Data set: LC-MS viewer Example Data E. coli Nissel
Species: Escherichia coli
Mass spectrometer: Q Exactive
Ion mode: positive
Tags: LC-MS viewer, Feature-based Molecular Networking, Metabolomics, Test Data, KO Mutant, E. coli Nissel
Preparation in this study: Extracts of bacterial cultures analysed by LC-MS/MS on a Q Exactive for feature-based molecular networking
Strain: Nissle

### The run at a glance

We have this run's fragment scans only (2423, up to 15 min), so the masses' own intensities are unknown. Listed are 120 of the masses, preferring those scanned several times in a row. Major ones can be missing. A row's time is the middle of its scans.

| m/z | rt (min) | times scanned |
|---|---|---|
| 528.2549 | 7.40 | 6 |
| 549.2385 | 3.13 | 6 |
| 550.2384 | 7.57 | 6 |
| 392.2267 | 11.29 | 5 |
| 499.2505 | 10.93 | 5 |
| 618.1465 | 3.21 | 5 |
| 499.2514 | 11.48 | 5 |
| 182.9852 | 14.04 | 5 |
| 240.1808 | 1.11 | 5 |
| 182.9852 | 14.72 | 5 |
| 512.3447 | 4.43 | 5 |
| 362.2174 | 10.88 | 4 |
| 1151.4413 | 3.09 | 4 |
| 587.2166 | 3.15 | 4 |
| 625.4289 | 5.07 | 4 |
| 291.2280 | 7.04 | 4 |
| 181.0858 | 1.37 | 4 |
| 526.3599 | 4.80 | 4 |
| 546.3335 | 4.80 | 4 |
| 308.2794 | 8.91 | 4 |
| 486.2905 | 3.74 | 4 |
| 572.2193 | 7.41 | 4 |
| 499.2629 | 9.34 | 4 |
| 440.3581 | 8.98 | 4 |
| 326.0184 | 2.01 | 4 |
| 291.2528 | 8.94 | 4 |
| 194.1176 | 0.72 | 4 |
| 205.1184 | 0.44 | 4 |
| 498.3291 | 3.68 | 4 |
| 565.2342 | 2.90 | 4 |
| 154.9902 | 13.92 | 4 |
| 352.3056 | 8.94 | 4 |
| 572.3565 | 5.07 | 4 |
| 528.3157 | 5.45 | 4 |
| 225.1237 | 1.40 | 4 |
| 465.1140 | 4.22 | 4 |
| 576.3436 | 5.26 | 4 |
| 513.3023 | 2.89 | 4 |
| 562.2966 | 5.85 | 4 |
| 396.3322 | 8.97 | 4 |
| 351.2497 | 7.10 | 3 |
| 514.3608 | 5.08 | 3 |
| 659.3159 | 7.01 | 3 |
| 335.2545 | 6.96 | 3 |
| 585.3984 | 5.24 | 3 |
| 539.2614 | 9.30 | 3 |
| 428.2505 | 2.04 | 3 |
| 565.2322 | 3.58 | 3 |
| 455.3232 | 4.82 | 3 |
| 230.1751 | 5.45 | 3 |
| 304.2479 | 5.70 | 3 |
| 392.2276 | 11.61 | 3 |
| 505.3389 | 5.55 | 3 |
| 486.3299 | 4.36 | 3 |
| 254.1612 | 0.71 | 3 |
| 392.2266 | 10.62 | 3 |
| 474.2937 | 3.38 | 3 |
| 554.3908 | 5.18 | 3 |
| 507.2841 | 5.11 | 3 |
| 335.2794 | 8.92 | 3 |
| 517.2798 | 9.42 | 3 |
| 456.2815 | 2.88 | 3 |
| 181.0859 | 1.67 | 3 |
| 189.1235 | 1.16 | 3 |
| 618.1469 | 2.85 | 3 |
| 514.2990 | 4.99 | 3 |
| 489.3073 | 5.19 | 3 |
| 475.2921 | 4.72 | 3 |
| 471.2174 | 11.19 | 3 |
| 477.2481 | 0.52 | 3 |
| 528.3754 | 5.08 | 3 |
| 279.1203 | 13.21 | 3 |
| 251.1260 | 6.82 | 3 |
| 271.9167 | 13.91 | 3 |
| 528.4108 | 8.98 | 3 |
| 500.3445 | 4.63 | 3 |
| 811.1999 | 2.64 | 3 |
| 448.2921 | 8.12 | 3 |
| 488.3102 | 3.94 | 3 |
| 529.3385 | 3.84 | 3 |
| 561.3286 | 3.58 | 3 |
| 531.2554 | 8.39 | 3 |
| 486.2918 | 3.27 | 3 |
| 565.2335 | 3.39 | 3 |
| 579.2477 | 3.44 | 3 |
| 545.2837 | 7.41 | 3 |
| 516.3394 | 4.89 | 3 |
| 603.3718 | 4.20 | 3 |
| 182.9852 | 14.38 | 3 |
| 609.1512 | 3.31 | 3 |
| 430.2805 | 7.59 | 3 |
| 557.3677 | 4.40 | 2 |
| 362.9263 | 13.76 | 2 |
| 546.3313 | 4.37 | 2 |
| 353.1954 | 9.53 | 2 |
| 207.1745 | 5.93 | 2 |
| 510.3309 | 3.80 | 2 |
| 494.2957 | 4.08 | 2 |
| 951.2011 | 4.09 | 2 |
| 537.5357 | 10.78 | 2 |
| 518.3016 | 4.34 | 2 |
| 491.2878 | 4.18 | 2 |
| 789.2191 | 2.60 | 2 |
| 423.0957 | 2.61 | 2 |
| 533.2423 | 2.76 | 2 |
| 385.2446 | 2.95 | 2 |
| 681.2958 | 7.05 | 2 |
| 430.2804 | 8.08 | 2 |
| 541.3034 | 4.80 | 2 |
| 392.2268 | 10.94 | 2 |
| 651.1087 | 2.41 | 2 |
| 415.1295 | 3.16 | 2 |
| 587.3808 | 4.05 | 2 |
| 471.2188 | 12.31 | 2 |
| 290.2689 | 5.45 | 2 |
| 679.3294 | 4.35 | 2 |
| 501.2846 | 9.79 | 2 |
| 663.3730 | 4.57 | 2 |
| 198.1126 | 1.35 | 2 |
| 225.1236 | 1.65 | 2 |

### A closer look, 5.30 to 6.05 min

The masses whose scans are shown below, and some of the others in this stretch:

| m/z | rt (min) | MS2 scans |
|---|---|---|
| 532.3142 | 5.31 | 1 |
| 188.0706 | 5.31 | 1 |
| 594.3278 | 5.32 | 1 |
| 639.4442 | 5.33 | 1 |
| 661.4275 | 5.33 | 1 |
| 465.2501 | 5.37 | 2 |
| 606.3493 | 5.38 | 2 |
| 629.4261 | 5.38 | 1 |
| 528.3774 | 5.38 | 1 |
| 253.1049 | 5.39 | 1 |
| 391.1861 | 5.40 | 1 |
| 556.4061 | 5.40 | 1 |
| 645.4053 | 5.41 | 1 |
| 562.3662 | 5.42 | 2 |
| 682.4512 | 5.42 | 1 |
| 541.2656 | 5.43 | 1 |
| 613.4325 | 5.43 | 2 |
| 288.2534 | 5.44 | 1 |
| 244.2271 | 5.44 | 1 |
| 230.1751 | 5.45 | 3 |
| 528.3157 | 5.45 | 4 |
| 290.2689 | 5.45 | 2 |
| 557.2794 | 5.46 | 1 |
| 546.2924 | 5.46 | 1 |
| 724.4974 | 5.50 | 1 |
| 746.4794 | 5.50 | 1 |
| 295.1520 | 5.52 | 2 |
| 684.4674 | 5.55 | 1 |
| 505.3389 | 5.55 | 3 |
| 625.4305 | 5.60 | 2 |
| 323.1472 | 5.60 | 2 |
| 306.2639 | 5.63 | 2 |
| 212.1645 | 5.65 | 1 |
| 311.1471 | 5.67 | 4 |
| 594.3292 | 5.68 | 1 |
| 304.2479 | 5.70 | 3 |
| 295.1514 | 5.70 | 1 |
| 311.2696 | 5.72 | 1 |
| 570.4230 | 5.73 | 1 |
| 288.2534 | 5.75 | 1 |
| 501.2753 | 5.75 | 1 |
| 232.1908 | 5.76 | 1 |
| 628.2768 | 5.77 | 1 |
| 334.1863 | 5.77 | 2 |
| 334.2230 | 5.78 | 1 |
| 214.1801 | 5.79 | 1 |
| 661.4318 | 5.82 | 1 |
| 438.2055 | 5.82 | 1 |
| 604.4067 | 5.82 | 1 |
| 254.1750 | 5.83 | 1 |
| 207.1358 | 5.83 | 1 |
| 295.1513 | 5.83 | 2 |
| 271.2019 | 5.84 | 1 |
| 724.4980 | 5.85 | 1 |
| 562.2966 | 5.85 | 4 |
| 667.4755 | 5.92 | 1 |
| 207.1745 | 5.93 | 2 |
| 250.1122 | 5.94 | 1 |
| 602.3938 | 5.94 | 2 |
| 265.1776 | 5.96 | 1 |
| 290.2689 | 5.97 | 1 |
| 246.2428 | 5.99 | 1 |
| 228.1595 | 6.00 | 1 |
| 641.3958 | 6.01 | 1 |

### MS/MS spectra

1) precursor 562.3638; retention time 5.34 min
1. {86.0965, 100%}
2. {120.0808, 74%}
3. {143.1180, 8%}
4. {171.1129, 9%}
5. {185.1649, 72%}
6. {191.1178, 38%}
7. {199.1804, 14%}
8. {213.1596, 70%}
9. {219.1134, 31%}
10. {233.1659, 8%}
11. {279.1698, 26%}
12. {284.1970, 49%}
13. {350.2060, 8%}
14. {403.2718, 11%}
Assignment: Low-mass fragments fit 171.1129 C8H15N2O2+, 143.1180 C7H15N2O+, 120.0808 C8H10N+, 86.0965 C5H12N+. Candidate ion formulas, none certain: C34H48N3O4+, score 0.36.

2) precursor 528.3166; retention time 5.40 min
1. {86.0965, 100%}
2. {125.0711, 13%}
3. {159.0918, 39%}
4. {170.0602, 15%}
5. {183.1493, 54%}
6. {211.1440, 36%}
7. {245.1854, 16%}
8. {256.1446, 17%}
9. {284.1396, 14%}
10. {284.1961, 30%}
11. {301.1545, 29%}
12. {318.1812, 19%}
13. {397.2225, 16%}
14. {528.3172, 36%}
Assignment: Likely formula C28H41N5O5 ([M+H]+, ion C28H42N5O5+). A better scan would help confirm this.
Annotated peaks: 528.3172 = C28H42N5O5+ precursor; 397.2225 = C22H29N4O3+; 318.1812 = C17H24N3O3+; 301.1545 = C17H21N2O3+; 284.1961 = C14H26N3O3+; 284.1396 = C16H18N3O2+; 256.1446 = C15H18N3O+; 245.1854 = C12H25N2O3+; 211.1440 = C11H19N2O2+; 183.1493 = C10H19N2O+; 170.0602 = C11H8NO+; 159.0918 = C10H11N2+; 125.0711 = C6H9N2O+; 86.0965 = C5H12N+

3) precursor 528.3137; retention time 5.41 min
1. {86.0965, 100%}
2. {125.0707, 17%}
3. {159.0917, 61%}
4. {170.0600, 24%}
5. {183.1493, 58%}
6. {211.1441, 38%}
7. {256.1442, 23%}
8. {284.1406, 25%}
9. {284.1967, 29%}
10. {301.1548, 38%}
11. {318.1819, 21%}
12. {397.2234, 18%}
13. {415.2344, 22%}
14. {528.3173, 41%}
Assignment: Low-mass fragments fit 159.0917 C10H11N2+, 86.0965 C5H12N+.

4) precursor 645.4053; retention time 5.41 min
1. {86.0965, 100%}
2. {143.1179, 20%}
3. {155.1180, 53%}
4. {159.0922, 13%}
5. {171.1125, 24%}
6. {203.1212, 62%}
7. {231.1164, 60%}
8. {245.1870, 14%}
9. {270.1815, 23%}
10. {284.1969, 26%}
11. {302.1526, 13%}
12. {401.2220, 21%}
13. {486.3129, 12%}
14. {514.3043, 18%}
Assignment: Low-mass fragments fit 159.0922 C10H11N2+, 155.1180 C8H15N2O+, 143.1179 C7H15N2O+, 86.0965 C5H12N+.

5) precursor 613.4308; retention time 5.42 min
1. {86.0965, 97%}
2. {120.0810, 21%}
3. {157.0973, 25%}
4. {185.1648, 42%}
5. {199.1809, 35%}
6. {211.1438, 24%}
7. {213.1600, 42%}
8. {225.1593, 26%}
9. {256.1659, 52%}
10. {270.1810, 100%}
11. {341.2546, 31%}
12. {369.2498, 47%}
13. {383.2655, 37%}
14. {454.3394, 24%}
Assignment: Low-mass fragments fit 157.0973 C7H13N2O2+, 120.0810 C8H10N+, 86.0965 C5H12N+.

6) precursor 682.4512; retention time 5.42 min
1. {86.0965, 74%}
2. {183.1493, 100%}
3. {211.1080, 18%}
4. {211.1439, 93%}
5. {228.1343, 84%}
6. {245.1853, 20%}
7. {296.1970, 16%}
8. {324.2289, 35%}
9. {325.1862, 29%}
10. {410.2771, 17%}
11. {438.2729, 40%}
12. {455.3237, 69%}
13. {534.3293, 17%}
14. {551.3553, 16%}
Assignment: Likely formula C33H59N7O8 ([M+H]+, ion C33H60N7O8+).
Annotated peaks: 551.3553 = C27H47N6O6+; 534.3293 = C27H44N5O6+; 455.3237 = C23H43N4O5+; 410.2771 = C20H36N5O4+; 324.2289 = C17H30N3O3+; 296.1970 = C15H26N3O3+; 245.1853 = C12H25N2O3+; 228.1343 = C10H18N3O3+; 211.1439 = C11H19N2O2+; 211.1080 = C10H15N2O3+; 183.1493 = C10H19N2O+; 86.0965 = C5H12N+

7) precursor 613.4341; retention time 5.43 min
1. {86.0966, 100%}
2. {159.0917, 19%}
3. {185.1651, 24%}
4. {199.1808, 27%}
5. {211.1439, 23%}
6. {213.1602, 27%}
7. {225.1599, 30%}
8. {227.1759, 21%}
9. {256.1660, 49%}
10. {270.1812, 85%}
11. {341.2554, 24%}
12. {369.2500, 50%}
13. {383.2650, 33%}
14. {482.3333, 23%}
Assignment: Low-mass fragments fit 159.0917 C10H11N2+, 86.0966 C5H12N+.

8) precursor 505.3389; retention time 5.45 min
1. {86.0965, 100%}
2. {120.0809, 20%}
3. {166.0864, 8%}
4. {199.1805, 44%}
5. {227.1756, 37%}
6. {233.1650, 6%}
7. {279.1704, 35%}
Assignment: Tentatively CC(C)CC(N)C(=O)NC(CC(C)C)C(=O)NC(CC(C)C)C(=O)NC(Cc1ccccc1)C(=O)O or a related isomer (C27H44N4O5, [M+H]+). Class: Polypeptides.
Annotated peaks: 279.1704 = C15H23N2O3+; 233.1650 = C14H21N2O+; 227.1756 = C12H23N2O2+; 199.1805 = C11H23N2O+; 166.0864 = C9H12NO2+; 120.0809 = C8H10N+; 86.0965 = C5H12N+
Chance of each structure for C27H44N4O5 [M+H]+: 0.16 CC(C)CC(N)C(=O)NC(CC(C)C)C(=O)NC(CC(C)C)C(=O)NC(Cc1ccccc1)C(=O)O; 0.06 CCC(C)C(N)C(=O)NC(C(=O)NC(C(=O)NC(Cc1ccccc1)C(=O)O)C(C)CC)C(C)CC; 0.78 other

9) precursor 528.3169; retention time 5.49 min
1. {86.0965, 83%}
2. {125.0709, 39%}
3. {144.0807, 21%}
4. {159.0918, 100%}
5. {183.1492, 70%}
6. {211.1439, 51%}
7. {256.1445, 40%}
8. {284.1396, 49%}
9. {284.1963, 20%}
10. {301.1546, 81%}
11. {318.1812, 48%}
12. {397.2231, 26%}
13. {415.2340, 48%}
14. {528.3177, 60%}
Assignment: Likely formula C28H41N5O5 ([M+H]+, ion C28H42N5O5+). A better scan would help confirm this.
Annotated peaks: 528.3177 = C28H42N5O5+ precursor; 415.2340 = C22H31N4O4+; 397.2231 = C22H29N4O3+; 318.1812 = C17H24N3O3+; 301.1546 = C17H21N2O3+; 284.1963 = C14H26N3O3+; 284.1396 = C16H18N3O2+; 256.1445 = C15H18N3O+; 211.1439 = C11H19N2O2+; 183.1492 = C10H19N2O+; 159.0918 = C10H11N2+; 144.0807 = C10H10N+; 125.0709 = C6H9N2O+; 86.0965 = C5H12N+

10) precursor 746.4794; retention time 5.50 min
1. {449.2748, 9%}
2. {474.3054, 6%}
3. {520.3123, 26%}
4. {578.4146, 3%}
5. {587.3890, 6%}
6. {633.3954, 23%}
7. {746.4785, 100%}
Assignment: Likely formula C36H65N7O8 ([M+Na]+, ion C36H65N7NaO8+). This ion alone may not settle the call.
Annotated peaks: 746.4785 = C36H65N7NaO8+ precursor; 587.3890 = C29H52N6NaO5+

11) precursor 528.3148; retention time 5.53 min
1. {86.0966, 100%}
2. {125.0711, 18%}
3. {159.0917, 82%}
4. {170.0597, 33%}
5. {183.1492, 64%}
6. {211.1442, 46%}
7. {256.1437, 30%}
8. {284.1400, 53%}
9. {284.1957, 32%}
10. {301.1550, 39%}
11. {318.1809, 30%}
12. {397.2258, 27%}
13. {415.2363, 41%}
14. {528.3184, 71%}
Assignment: Low-mass fragments fit 159.0917 C10H11N2+, 125.0711 C6H9N2O+, 86.0966 C5H12N+.

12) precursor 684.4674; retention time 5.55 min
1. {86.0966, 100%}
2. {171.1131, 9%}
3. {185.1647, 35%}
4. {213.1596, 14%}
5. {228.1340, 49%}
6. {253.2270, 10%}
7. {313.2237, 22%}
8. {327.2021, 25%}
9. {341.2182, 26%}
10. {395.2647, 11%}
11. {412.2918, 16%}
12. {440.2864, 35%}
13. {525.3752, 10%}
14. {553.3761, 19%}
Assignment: Likely formula C33H61N7O8 ([M+H]+, ion C33H62N7O8+). A better scan would help confirm this.
Annotated peaks: 525.3752 = C26H49N6O5+; 440.2864 = C21H38N5O5+; 313.2237 = C15H29N4O3+; 253.2270 = C15H29N2O+; 228.1340 = C10H18N3O3+; 213.1596 = C11H21N2O2+; 185.1647 = C10H21N2O+; 171.1131 = C8H15N2O2+; 86.0966 = C5H12N+

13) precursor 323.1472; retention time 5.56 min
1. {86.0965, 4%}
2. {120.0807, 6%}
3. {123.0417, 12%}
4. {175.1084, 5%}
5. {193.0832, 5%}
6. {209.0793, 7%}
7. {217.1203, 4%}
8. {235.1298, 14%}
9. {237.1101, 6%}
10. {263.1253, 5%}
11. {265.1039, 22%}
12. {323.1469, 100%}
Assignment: Precursor loses C2H4O2 to 263.1253. Low-mass fragments fit 120.0807 C8H10N+, 86.0965 C5H12N+.

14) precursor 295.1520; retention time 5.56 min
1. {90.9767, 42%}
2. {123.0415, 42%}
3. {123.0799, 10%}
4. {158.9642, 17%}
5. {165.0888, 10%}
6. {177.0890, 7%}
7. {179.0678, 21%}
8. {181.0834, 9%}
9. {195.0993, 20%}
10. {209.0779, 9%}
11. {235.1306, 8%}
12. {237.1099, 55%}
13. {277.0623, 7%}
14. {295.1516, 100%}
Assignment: Best ion formula, uncertain: C14H24NaO5+.
Annotated peaks: 295.1516 = C14H24NaO5+ precursor; 237.1099 = C11H18NaO4+ (C3H6O lost); 235.1306 = C12H20NaO3+ (C2H4O2 lost); 209.0779 = C9H14NaO4+ (C5H10O lost); 195.0993 = C9H16NaO3+; 181.0834 = C8H14NaO3+; 179.0678 = C8H12NaO3+; 177.0890 = C9H14NaO2+; 165.0888 = C8H14NaO2+; 123.0799 = C8H11O+; 123.0415 = C5H8NaO2+

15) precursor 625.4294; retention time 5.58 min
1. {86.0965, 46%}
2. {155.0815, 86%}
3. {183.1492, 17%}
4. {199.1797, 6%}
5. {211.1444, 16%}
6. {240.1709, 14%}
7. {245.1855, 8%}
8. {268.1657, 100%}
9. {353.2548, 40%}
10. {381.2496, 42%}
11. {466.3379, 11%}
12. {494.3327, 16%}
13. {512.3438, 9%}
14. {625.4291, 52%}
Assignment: Low-mass fragments fit 155.0815 C7H11N2O2+, 86.0965 C5H12N+.

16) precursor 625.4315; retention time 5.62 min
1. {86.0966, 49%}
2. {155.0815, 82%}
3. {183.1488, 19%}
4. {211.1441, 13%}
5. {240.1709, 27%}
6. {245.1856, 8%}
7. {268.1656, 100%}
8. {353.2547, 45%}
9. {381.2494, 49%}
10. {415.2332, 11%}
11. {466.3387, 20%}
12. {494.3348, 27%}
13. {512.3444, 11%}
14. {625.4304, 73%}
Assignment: Low-mass fragments fit 155.0815 C7H11N2O2+, 86.0966 C5H12N+.

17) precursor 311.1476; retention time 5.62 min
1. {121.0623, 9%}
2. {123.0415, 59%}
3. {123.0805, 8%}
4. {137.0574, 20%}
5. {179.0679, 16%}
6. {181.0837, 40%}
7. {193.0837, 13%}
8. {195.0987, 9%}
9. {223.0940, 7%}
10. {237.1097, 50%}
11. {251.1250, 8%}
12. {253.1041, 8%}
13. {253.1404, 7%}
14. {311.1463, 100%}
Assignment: Likely formula C14H24O6 ([M+Na]+, ion C14H24NaO6+).
Annotated peaks: 311.1463 = C14H24NaO6+ precursor; 253.1404 = C12H22NaO4+ (C2H2O2 lost); 253.1041 = C11H18NaO5+ (C3H6O lost); 251.1250 = C12H20NaO4+ (C2H4O2 lost); 237.1097 = C11H18NaO4+ (C3H6O2 lost); 223.0940 = C10H16NaO4+ (C4H8O2 lost); 195.0987 = C9H16NaO3+; 193.0837 = C9H14NaO3+; 181.0837 = C8H14NaO3+; 179.0679 = C8H12NaO3+; 137.0574 = C6H10NaO2+; 123.0805 = C8H11O+; 123.0415 = C5H8NaO2+; 121.0623 = C6H10NaO+

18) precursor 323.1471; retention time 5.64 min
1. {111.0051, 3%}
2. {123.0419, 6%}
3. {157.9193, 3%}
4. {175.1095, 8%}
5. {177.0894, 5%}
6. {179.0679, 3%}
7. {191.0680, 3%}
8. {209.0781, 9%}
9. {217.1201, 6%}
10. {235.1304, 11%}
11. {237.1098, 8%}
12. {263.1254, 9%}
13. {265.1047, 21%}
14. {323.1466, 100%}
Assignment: Likely formula C15H24O6 ([M+Na]+, ion C15H24NaO6+).
Annotated peaks: 323.1466 = C15H24NaO6+ precursor; 265.1047 = C12H18NaO5+ (C3H6O lost); 263.1254 = C13H20NaO4+ (C2H4O2 lost); 237.1098 = C11H18NaO4+ (C4H6O2 lost); 235.1304 = C12H20NaO3+ (C3H4O3 lost); 217.1201 = C12H18NaO2+; 209.0781 = C9H14NaO4+; 191.0680 = C9H12NaO3+; 179.0679 = C8H12NaO3+; 177.0894 = C9H14NaO2+; 175.1095 = C10H16NaO+; 123.0419 = C5H8NaO2+; 111.0051 = C3H4NaO3+

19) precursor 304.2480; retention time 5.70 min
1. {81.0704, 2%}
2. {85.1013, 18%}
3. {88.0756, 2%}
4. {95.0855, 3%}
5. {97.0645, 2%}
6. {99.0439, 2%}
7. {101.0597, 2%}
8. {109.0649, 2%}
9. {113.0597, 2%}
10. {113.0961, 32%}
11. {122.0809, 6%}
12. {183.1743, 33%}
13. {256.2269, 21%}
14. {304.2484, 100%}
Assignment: Best ion formula, uncertain: C16H34NO4+.
Annotated peaks: 304.2484 = C16H34NO4+ precursor; 256.2269 = C15H30NO2+ (CH4O2 lost); 183.1743 = C12H23O+; 122.0809 = C4H12NO3+; 113.0961 = C7H13O+; 113.0597 = C6H9O2+; 109.0649 = C7H9O+; 101.0597 = C5H9O2+; 99.0439 = C5H7O2+; 97.0645 = C6H9O+; 95.0855 = C7H11+; 88.0756 = C4H10NO+; 85.1013 = C6H13+; 81.0704 = C6H9+

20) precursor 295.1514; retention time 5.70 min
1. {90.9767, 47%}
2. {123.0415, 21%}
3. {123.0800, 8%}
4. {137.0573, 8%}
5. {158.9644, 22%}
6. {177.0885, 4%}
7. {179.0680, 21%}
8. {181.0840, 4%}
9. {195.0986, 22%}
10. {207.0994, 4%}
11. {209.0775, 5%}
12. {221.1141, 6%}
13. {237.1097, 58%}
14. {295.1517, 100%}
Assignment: Best ion formula, uncertain: C14H24NaO5+.
Annotated peaks: 295.1517 = C14H24NaO5+ precursor; 237.1097 = C11H18NaO4+ (C3H6O lost); 221.1141 = C11H18NaO3+ (C3H6O2 lost); 209.0775 = C9H14NaO4+ (C5H10O lost); 207.0994 = C10H16NaO3+ (C4H8O2 lost); 195.0986 = C9H16NaO3+; 181.0840 = C8H14NaO3+; 179.0680 = C8H12NaO3+; 177.0885 = C9H14NaO2+; 137.0573 = C6H10NaO2+; 123.0800 = C8H11O+; 123.0415 = C5H8NaO2+

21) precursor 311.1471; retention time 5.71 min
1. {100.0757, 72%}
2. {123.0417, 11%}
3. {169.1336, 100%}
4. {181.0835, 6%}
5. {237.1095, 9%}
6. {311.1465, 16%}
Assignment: Best ion formula, uncertain: C14H24NaO6+. A better scan would help confirm this. Much of the strong signal is not assigned to this ion.

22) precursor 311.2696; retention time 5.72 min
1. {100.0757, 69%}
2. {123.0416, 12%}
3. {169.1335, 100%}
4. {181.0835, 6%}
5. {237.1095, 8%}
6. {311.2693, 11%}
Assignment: Best ion formula, uncertain: C18H35N2O2+.
Annotated peaks: 311.2693 = C18H35N2O2+ precursor; 169.1335 = C9H17N2O+; 100.0757 = C5H10NO+

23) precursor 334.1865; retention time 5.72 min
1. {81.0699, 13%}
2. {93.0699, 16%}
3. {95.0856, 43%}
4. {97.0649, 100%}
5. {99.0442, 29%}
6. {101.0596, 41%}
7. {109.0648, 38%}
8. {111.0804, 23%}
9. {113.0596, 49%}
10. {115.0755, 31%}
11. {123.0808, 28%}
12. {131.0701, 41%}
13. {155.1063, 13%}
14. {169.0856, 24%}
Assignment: Likely formula C15H24O7 ([M+NH4]+, ion C15H28NO7+).
Annotated peaks: 169.0856 = C9H13O3+; 155.1063 = C9H15O2+; 131.0701 = C6H11O3+; 123.0808 = C8H11O+; 115.0755 = C6H11O2+; 113.0596 = C6H9O2+; 111.0804 = C7H11O+; 109.0648 = C7H9O+; 101.0596 = C5H9O2+; 99.0442 = C5H7O2+; 97.0649 = C6H9O+; 95.0856 = C7H11+; 93.0699 = C7H9+; 81.0699 = C6H9+
Chance of each structure for C15H24O7 [M+NH4]+: 0.10 CC1(C)OCC(C2OC(C)(C)OC2C2OC(C)(C)OC2=O)O1; 0.90 other

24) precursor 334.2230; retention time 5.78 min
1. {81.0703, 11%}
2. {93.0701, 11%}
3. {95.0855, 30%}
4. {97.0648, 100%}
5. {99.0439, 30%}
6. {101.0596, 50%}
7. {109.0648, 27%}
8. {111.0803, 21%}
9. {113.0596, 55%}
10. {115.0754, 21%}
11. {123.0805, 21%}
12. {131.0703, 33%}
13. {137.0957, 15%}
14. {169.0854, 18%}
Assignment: Likely formula C16H28O6 ([M+NH4]+, ion C16H32NO6+).
Annotated peaks: 169.0854 = C9H13O3+; 137.0957 = C9H13O+; 131.0703 = C6H11O3+; 123.0805 = C8H11O+; 115.0754 = C6H11O2+; 113.0596 = C6H9O2+; 111.0803 = C7H11O+; 109.0648 = C7H9O+; 101.0596 = C5H9O2+; 99.0439 = C5H7O2+; 97.0648 = C6H9O+; 95.0855 = C7H11+; 93.0701 = C7H9+; 81.0703 = C6H9+

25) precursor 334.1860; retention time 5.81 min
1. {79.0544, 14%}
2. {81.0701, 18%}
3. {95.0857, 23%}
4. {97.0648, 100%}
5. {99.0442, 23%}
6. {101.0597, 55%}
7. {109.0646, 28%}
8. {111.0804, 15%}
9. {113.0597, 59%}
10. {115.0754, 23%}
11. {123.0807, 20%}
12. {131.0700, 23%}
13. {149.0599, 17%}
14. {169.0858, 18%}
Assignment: Likely formula C15H24O7 ([M+NH4]+, ion C15H28NO7+).
Annotated peaks: 169.0858 = C9H13O3+; 149.0599 = C9H9O2+; 131.0700 = C6H11O3+; 123.0807 = C8H11O+; 115.0754 = C6H11O2+; 113.0597 = C6H9O2+; 111.0804 = C7H11O+; 109.0646 = C7H9O+; 101.0597 = C5H9O2+; 99.0442 = C5H7O2+; 97.0648 = C6H9O+; 95.0857 = C7H11+; 81.0701 = C6H9+; 79.0544 = C6H7+
Chance of each structure for C15H24O7 [M+NH4]+: 0.10 CC1(C)OCC(C2OC(C)(C)OC2C2OC(C)(C)OC2=O)O1; 0.90 other

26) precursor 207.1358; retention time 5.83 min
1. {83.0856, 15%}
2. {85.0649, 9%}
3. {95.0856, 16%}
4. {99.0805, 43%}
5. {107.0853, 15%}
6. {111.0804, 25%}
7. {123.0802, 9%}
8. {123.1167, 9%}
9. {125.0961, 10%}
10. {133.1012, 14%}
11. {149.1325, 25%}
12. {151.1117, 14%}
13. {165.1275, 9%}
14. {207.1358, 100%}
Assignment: Likely formula C11H20O2 ([M+Na]+, ion C11H20NaO2+).
Annotated peaks: 207.1358 = C11H20NaO2+ precursor; 165.1275 = C11H17O+; 151.1117 = C10H15O+; 149.1325 = C11H17+; 133.1012 = C10H13+; 125.0961 = C8H13O+ (C3H7NaO lost); 123.1167 = C9H15+ (C2H5NaO2 lost); 123.0802 = C8H11O+; 111.0804 = C7H11O+ (C4H9NaO lost); 107.0853 = C8H11+; 99.0805 = C6H11O+; 95.0856 = C7H11+; 85.0649 = C5H9O+; 83.0856 = C6H11+

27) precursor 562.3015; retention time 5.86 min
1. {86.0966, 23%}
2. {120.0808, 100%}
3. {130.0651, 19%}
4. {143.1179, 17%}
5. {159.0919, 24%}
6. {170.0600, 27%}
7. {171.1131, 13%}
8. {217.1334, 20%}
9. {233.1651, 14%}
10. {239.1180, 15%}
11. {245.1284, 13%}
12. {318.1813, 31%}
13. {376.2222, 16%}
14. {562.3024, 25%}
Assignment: Low-mass fragments fit 171.1131 C8H15N2O2+, 159.0919 C10H11N2+, 143.1179 C7H15N2O+, 130.0651 C9H8N+, 120.0808 C8H10N+, 86.0966 C5H12N+. Candidate ion formulas, none certain: C31H40N5O5+, score 0.10.

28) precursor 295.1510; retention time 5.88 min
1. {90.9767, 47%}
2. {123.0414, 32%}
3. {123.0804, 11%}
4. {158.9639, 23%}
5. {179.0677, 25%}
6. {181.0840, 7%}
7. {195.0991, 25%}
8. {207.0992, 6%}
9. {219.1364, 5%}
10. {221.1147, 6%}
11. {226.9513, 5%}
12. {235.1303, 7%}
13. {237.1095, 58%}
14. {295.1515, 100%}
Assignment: Best ion formula, uncertain: C14H24NaO5+.
Annotated peaks: 295.1515 = C14H24NaO5+ precursor; 237.1095 = C11H18NaO4+ (C3H6O lost); 235.1303 = C12H20NaO3+ (C2H4O2 lost); 221.1147 = C11H18NaO3+ (C3H6O2 lost); 219.1364 = C12H20NaO2+ (C2H4O3 lost); 207.0992 = C10H16NaO3+ (C4H8O2 lost); 195.0991 = C9H16NaO3+; 181.0840 = C8H14NaO3+; 179.0677 = C8H12NaO3+; 123.0804 = C8H11O+; 123.0414 = C5H8NaO2+

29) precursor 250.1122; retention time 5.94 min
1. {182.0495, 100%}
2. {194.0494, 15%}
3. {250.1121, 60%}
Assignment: [M+H]+ of C11H15N5S; best candidate, uncertain: N-(3-methylbut-2-enyl)-2-methylsulfanyl-7H-purin-6-amine, CSc1nc(NCC=C(C)C)c2[nH]cnc2n1.
Annotated peaks: 250.1121 = C11H16N5S+ precursor; 194.0494 = C7H8N5S+ (C4H8 lost); 182.0495 = C6H8N5S+ (C5H8 lost)
Chance of each structure for C11H15N5S [M+H]+: 0.61 N-(3-methylbut-2-enyl)-2-methylsulfanyl-7H-purin-6-amine, CSc1nc(NCC=C(C)C)c2[nH]cnc2n1; 0.39 other

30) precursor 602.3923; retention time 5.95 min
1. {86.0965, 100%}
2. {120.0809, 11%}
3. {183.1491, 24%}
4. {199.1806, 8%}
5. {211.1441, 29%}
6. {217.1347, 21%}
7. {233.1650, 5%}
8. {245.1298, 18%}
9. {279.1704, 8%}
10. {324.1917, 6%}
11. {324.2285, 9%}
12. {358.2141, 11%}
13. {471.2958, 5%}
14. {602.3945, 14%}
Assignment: Likely formula C32H51N5O6 ([M+H]+, ion C32H52N5O6+).
Annotated peaks: 602.3945 = C32H52N5O6+ precursor; 471.2958 = C26H39N4O4+; 324.2285 = C17H30N3O3+; 324.1917 = C16H26N3O4+; 279.1704 = C15H23N2O3+; 233.1650 = C14H21N2O+; 211.1441 = C11H19N2O2+; 199.1806 = C11H23N2O+; 183.1491 = C10H19N2O+; 120.0809 = C8H10N+; 86.0965 = C5H12N+

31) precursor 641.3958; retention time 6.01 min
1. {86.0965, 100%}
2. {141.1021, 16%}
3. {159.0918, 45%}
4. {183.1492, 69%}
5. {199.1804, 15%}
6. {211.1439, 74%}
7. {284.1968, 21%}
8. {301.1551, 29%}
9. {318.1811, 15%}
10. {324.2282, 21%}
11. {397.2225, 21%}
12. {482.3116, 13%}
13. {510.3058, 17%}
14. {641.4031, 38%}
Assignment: Low-mass fragments fit 159.0918 C10H11N2+, 141.1021 C7H13N2O+, 86.0965 C5H12N+.

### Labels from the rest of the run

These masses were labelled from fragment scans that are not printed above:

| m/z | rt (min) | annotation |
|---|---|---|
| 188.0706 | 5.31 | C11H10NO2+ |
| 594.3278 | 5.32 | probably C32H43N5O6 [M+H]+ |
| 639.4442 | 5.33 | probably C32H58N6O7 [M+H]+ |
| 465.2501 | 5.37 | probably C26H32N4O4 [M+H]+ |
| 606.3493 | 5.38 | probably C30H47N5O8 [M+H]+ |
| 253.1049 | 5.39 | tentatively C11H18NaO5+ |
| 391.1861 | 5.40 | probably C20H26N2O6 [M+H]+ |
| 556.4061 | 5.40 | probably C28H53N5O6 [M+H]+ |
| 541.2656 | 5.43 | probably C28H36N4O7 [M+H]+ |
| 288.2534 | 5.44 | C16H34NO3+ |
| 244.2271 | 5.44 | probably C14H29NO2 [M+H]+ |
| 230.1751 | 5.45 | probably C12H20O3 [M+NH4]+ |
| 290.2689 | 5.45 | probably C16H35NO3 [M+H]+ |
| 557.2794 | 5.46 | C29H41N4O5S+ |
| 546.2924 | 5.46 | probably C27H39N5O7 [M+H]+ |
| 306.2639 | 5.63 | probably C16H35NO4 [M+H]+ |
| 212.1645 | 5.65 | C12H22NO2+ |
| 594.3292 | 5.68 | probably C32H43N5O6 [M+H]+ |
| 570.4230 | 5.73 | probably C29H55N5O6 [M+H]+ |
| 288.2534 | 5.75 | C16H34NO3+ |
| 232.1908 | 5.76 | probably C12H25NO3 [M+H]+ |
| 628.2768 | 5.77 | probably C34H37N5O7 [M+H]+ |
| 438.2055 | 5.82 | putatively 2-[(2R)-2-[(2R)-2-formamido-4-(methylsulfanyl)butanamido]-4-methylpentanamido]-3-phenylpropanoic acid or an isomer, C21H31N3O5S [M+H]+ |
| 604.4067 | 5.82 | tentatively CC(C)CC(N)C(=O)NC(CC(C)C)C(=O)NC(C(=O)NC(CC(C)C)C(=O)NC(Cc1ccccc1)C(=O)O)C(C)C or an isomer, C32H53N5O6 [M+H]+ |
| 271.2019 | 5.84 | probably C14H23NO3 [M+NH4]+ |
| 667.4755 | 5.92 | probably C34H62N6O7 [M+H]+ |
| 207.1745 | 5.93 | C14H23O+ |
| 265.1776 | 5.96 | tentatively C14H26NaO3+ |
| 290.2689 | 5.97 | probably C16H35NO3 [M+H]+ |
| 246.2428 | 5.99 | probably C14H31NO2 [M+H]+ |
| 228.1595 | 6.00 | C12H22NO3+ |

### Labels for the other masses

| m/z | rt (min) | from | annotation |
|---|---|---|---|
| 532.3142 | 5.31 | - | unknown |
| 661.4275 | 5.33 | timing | probably [M+Na]+ of the molecule that gives 639.4442 (C32H58N6O7) |
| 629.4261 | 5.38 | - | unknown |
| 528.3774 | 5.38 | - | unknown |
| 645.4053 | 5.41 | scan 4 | unknown |
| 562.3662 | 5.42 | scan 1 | unknown |
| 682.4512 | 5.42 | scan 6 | probably C33H59N7O8 [M+H]+ |
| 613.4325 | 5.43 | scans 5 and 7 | unknown |
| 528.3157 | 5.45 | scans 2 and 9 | probably C28H41N5O5 [M+H]+ |
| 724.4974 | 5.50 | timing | probably [M+H]+ of the molecule that gives 746.4794 (C36H65N7O8) |
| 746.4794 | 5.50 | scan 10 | probably C36H65N7O8 [M+Na]+ |
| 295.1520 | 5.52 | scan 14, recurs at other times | tentatively C14H24NaO5+ (perhaps background, or a peak's tail) |
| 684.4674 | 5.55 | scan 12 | probably C33H61N7O8 [M+H]+ |
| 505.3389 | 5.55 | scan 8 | tentatively CC(C)CC(N)C(=O)NC(CC(C)C)C(=O)NC(CC(C)C)C(=O)NC(Cc1ccccc1)C(=O)O or an isomer, C27H44N4O5 [M+H]+ |
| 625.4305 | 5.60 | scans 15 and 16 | unknown |
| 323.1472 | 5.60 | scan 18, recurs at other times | probably C15H24O6 [M+Na]+ (perhaps background, or a peak's tail) |
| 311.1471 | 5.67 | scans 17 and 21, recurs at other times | probably C14H24O6 [M+Na]+ (perhaps background, or a peak's tail) |
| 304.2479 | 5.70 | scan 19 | tentatively C16H34NO4+ |
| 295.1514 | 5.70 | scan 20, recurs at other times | tentatively C14H24NaO5+ (perhaps background, or a peak's tail) |
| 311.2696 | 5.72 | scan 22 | tentatively C18H35N2O2+ |
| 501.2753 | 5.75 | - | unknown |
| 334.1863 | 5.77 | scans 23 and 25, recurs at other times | probably C15H24O7 [M+NH4]+ (perhaps background, or a peak's tail) |
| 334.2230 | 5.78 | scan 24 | probably C16H28O6 [M+NH4]+ |
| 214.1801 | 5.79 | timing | probably [M+H-H2O]+ of the molecule that gives 232.1908 (C12H25NO3) |
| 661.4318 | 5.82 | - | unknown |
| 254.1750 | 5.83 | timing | probably [M+H]+ of the molecule that gives 271.2019 (C14H23NO3) |
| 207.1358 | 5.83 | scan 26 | probably C11H20O2 [M+Na]+ |
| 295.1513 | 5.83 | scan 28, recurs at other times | tentatively C14H24NaO5+ (perhaps background, or a peak's tail) |
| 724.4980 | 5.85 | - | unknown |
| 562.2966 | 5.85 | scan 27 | unknown |
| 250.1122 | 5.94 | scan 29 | tentatively N-(3-methylbut-2-enyl)-2-methylsulfanyl-7H-purin-6-amine, C11H15N5S [M+H]+ |
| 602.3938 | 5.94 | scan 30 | probably C32H51N5O6 [M+H]+ |
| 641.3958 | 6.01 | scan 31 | unknown |

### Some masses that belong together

- At 5.33 min, 2 masses probably come from one molecule, C32H58N6O7: 639.4442 [M+H]+ and 661.4275 [M+Na]+.
- At 5.50 min, 2 masses probably come from one molecule, C36H65N7O8: 746.4794 [M+Na]+ and 724.4974 [M+H]+.
- At 5.76 min, 2 masses probably come from one molecule, C12H25NO3: 232.1908 [M+H]+ and 214.1801 [M+H-H2O]+.
- At 5.84 min, 2 masses probably come from one molecule, C14H23NO3: 271.2019 [M+NH4]+ and 254.1750 [M+H]+.